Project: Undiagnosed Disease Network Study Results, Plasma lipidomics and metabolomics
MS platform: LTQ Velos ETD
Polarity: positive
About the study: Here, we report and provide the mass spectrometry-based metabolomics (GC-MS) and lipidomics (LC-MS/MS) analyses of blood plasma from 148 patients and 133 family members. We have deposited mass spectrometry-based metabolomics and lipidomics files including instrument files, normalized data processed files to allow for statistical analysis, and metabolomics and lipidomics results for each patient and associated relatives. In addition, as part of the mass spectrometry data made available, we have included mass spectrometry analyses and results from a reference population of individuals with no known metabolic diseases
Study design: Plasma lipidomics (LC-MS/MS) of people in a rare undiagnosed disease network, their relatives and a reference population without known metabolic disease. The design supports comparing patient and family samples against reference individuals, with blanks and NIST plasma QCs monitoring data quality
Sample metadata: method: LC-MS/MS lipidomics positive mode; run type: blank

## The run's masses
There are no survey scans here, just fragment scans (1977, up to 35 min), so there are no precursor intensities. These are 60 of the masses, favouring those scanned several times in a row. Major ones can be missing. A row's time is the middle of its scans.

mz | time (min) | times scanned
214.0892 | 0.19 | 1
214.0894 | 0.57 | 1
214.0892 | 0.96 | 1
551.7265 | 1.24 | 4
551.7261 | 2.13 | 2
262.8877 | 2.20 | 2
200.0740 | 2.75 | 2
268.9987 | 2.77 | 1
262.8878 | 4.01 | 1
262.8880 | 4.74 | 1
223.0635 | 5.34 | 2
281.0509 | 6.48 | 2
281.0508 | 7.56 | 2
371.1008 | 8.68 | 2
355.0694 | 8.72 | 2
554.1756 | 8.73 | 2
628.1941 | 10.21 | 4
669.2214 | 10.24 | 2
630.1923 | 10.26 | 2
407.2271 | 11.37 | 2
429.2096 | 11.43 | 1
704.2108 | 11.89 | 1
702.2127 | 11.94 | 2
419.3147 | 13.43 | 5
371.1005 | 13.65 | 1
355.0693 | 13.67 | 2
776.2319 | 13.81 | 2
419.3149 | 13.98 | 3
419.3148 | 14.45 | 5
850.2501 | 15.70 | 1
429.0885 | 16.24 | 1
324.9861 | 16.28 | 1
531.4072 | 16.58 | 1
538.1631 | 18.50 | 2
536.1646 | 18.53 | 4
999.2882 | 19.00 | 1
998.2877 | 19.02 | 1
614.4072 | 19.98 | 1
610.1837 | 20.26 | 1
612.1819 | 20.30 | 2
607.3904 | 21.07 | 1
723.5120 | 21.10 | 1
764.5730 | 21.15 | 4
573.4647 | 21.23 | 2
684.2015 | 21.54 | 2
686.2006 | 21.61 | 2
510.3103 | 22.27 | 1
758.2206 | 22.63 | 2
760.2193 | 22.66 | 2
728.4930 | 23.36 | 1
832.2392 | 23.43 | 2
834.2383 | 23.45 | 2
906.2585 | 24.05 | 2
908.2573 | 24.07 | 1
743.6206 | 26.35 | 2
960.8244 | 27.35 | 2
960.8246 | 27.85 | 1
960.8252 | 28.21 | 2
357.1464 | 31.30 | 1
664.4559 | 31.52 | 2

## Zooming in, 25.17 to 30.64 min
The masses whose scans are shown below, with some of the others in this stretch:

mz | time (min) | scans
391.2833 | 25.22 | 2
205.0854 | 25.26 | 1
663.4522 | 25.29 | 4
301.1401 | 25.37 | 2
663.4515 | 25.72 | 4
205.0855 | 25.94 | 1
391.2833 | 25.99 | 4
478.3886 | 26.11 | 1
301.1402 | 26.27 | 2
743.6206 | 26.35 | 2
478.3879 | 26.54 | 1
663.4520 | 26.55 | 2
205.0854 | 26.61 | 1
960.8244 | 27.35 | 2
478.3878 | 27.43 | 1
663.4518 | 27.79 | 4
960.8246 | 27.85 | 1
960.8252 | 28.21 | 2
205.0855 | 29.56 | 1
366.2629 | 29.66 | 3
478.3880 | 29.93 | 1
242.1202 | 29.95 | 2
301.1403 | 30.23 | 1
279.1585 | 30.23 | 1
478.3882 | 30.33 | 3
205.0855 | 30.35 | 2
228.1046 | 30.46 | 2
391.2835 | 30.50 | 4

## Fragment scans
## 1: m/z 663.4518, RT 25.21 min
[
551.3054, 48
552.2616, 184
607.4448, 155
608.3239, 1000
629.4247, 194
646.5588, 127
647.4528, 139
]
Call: The ion is C42H64O4P+. This scan alone may not settle the call. Much of the strong signal is not assigned to this ion.

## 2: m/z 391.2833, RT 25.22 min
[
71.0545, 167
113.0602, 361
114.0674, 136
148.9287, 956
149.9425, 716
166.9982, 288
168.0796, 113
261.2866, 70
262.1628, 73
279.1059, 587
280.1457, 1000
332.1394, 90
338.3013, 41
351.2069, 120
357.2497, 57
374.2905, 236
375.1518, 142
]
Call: Best ion formula, uncertain: C24H39O4+. Much of the strong signal is not assigned to this ion.

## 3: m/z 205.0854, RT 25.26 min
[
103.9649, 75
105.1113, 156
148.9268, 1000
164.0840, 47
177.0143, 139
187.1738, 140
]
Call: The ion is C12H13O3+. This scan alone may not settle the call. Much of the strong signal is not assigned to this ion.

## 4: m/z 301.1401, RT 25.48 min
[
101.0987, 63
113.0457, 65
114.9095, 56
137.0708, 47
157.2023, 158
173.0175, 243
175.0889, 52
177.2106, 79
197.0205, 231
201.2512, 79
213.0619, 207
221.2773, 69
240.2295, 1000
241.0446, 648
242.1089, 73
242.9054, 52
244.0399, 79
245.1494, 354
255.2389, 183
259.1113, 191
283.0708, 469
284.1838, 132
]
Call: Best ion formula, uncertain: C16H22NaO4+. This scan alone may not settle the call.

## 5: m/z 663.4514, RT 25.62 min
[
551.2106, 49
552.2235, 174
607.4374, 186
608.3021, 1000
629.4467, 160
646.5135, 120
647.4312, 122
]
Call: The ion is C42H64O4P+. This scan alone may not settle the call. Much of the strong signal is not assigned to this ion.

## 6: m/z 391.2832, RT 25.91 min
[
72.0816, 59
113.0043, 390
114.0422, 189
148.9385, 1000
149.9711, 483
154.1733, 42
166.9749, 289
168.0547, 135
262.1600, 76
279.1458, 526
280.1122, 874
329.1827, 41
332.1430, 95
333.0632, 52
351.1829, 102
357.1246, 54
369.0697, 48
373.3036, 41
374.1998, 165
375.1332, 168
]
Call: Best ion formula, uncertain: C24H39O4+. This scan alone may not settle the call. Much of the strong signal is not assigned to this ion.

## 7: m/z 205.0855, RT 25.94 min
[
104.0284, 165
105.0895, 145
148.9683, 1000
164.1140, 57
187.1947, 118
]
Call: Best ion formula, uncertain: C12H13O3+. This scan alone may not settle the call. Much of the strong signal is not assigned to this ion.

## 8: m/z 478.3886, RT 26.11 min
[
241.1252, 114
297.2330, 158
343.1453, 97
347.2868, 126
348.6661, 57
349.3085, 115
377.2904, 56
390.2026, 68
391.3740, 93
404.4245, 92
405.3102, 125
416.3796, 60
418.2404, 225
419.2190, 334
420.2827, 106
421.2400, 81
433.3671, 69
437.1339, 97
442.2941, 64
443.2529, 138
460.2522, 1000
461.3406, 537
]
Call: Best ion formula, uncertain: C29H52NO4+. This scan alone may not settle the call. Much of the strong signal is not assigned to this ion.

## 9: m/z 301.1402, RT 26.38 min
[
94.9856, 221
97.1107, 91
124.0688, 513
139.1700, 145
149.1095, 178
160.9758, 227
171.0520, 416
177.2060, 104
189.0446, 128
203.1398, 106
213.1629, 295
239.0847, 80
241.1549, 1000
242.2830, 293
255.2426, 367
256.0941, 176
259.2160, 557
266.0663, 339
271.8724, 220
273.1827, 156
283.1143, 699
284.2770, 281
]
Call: Best ion formula, uncertain: C16H22NaO4+. This scan alone may not settle the call.

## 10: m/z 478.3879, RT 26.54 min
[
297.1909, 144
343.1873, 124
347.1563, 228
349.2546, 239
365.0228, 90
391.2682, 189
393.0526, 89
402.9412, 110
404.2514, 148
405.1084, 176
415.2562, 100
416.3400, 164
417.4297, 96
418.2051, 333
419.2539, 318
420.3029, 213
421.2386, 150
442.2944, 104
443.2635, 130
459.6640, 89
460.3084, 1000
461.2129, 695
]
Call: Best ion formula, uncertain: C29H52NO4+. This scan alone may not settle the call. Much of the strong signal is not assigned to this ion.

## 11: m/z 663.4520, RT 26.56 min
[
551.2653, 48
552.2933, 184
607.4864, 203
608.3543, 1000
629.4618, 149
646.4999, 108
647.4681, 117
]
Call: The ion is C42H64O4P+. This scan alone may not settle the call. Much of the strong signal is not assigned to this ion.

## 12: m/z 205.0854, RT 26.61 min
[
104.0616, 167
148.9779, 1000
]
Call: Best ion formula, uncertain: C12H13O3+. This scan alone may not settle the call. Much of the strong signal is not assigned to this ion.

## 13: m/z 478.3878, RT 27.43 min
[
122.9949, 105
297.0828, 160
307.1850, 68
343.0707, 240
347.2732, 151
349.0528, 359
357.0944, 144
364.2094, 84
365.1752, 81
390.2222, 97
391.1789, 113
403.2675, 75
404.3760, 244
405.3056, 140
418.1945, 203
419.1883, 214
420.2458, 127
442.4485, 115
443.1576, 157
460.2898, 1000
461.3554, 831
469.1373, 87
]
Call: Best ion formula, uncertain: C29H52NO4+. This scan alone may not settle the call. Much of the strong signal is not assigned to this ion.

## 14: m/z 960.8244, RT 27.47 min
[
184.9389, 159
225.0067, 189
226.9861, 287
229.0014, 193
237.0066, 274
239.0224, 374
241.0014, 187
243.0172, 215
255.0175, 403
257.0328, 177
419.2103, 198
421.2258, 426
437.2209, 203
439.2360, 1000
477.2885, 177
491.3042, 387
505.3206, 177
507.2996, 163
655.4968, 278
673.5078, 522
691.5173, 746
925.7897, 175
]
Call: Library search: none. No confident formula. Mass differences fit H2O + NH3 to 925.7897.

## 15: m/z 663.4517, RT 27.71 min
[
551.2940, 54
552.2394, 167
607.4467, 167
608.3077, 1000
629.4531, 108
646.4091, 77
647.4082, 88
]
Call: The ion is C42H64O4P+. This scan alone may not settle the call. Much of the strong signal is not assigned to this ion.

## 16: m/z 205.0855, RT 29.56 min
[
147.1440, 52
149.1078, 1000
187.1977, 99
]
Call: Best ion formula, uncertain: C12H13O3+. This scan alone may not settle the call. Much of the strong signal is not assigned to this ion.

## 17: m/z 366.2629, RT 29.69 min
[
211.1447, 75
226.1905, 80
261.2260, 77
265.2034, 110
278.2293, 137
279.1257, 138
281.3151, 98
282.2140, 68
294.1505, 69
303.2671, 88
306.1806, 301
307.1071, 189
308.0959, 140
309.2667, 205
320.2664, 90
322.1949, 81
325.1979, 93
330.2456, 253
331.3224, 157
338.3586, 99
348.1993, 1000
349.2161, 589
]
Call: Best ion formula, uncertain: C21H36NO4+. Much of the strong signal is not assigned to this ion.

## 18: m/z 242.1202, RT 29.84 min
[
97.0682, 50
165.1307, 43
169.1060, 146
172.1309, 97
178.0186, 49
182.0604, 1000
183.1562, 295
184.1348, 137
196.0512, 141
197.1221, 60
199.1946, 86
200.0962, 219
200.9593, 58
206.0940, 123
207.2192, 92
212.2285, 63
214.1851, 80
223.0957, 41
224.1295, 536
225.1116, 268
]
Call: Best ion formula, uncertain: C12H20NO2S+. This scan alone may not settle the call. Much of the strong signal is not assigned to this ion.

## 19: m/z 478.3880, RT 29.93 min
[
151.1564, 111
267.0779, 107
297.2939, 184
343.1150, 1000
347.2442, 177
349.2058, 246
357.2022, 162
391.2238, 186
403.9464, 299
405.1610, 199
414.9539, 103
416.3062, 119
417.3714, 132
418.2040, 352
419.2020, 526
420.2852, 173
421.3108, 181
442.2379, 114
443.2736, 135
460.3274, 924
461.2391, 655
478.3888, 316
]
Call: Best ion formula, uncertain: C29H52NO4+. This scan alone may not settle the call. Much of the strong signal is not assigned to this ion.

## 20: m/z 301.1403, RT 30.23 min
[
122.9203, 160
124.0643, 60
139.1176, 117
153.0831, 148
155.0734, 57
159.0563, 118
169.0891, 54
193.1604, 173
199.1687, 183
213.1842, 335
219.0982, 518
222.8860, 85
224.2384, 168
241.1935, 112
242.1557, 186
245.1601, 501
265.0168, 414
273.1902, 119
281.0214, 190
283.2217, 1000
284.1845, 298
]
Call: Best ion formula, uncertain: C16H22NaO4+. This scan alone may not settle the call.

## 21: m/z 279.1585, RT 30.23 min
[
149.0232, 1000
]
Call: Ion C16H23O4+, likely [M+H]+ of C16H22O4; structure open. (p = 0.72). Likely class: Benzene and substituted derivatives. This scan alone may not settle the call.
Peak assignments: 149.0232 C8H5O3+
Candidates for C16H22O4 [M+H]+, with the chance of each: Dibutyl phthalate, CCCCOC(=O)c1ccccc1C(=O)OCCCC (0.25) | Diisobutyl phthalate, CC(C)COC(=O)c1ccccc1C(=O)OCC(C)C (0.07) | Octyl hydrogen phthalate, CCCCCCCCOC(=O)c1ccccc1C(=O)O (0.06) | something else (0.62)

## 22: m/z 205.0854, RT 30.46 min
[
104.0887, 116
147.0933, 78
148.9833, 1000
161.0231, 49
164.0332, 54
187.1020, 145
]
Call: Best ion formula, uncertain: C12H13O3+. This scan alone may not settle the call. Much of the strong signal is not assigned to this ion.

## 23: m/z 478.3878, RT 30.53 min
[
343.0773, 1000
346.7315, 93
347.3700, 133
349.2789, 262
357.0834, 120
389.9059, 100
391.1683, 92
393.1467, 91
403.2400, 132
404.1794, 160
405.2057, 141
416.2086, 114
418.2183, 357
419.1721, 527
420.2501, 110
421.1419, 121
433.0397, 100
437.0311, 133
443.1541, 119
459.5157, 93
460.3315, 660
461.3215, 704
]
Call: Best ion formula, uncertain: C29H52NO4+. This scan alone may not settle the call. Much of the strong signal is not assigned to this ion.

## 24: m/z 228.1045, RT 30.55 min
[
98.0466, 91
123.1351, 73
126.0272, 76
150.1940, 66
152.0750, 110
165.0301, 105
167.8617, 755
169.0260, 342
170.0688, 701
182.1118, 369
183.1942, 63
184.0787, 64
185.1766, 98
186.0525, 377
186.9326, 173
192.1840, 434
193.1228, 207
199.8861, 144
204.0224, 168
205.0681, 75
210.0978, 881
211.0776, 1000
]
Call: Best ion formula, uncertain: C11H18NO2S+. Much of the strong signal is not assigned to this ion.

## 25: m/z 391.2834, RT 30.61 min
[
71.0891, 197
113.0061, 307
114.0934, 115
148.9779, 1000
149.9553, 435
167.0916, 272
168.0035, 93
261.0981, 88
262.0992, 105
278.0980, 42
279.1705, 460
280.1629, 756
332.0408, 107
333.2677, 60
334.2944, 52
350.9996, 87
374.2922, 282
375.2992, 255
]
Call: Best ion formula, uncertain: C24H39O4+. This scan alone may not settle the call. Much of the strong signal is not assigned to this ion.

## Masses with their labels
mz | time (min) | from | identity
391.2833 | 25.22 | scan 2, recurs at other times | tentatively C24H39O4+ (the spectrum may be mixed) (perhaps background, or a peak's tail)
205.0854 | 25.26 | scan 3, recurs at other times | probably C12H13O3+ (the spectrum may be mixed) (perhaps background, or a peak's tail)
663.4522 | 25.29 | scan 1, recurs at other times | probably C42H64O4P+ (the spectrum may be mixed) (perhaps background, or a peak's tail)
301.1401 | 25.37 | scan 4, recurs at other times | tentatively C16H22NaO4+ (perhaps background, or a peak's tail)
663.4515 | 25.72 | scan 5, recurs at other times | probably C42H64O4P+ (the spectrum may be mixed) (perhaps background, or a peak's tail)
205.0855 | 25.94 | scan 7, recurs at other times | tentatively C12H13O3+ (the spectrum may be mixed) (perhaps background, or a peak's tail)
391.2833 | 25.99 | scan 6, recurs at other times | tentatively C24H39O4+ (the spectrum may be mixed) (perhaps background, or a peak's tail)
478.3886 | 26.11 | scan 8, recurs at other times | tentatively C29H52NO4+ (the spectrum may be mixed) (perhaps background, or a peak's tail)
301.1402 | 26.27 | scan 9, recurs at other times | tentatively C16H22NaO4+ (perhaps background, or a peak's tail)
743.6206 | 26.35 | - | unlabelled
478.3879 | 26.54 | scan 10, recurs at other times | tentatively C29H52NO4+ (the spectrum may be mixed) (perhaps background, or a peak's tail)
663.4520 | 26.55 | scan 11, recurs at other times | probably C42H64O4P+ (the spectrum may be mixed) (perhaps background, or a peak's tail)
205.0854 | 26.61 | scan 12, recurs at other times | tentatively C12H13O3+ (the spectrum may be mixed) (perhaps background, or a peak's tail)
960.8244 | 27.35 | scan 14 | unlabelled
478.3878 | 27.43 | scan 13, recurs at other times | tentatively C29H52NO4+ (the spectrum may be mixed) (perhaps background, or a peak's tail)
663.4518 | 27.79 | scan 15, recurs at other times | probably C42H64O4P+ (the spectrum may be mixed) (perhaps background, or a peak's tail)
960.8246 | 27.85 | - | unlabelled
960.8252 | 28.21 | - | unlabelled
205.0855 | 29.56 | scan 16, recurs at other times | tentatively C12H13O3+ (the spectrum may be mixed) (perhaps background, or a peak's tail)
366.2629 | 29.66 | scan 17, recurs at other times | tentatively C21H36NO4+ (the spectrum may be mixed) (perhaps background, or a peak's tail)
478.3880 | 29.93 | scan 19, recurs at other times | tentatively C29H52NO4+ (the spectrum may be mixed) (perhaps background, or a peak's tail)
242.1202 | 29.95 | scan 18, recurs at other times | tentatively C12H20NO2S+ (the spectrum may be mixed) (perhaps background, or a peak's tail)
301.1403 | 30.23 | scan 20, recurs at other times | tentatively C16H22NaO4+ (perhaps background, or a peak's tail)
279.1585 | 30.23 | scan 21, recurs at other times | probably C16H22O4 [M+H]+ (perhaps background, or a peak's tail)
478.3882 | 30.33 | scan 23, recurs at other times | tentatively C29H52NO4+ (the spectrum may be mixed) (perhaps background, or a peak's tail)
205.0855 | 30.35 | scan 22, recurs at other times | tentatively C12H13O3+ (the spectrum may be mixed) (perhaps background, or a peak's tail)
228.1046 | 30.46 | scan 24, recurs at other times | tentatively C11H18NO2S+ (the spectrum may be mixed) (perhaps background, or a peak's tail)
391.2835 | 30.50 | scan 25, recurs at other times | tentatively C24H39O4+ (the spectrum may be mixed) (perhaps background, or a peak's tail)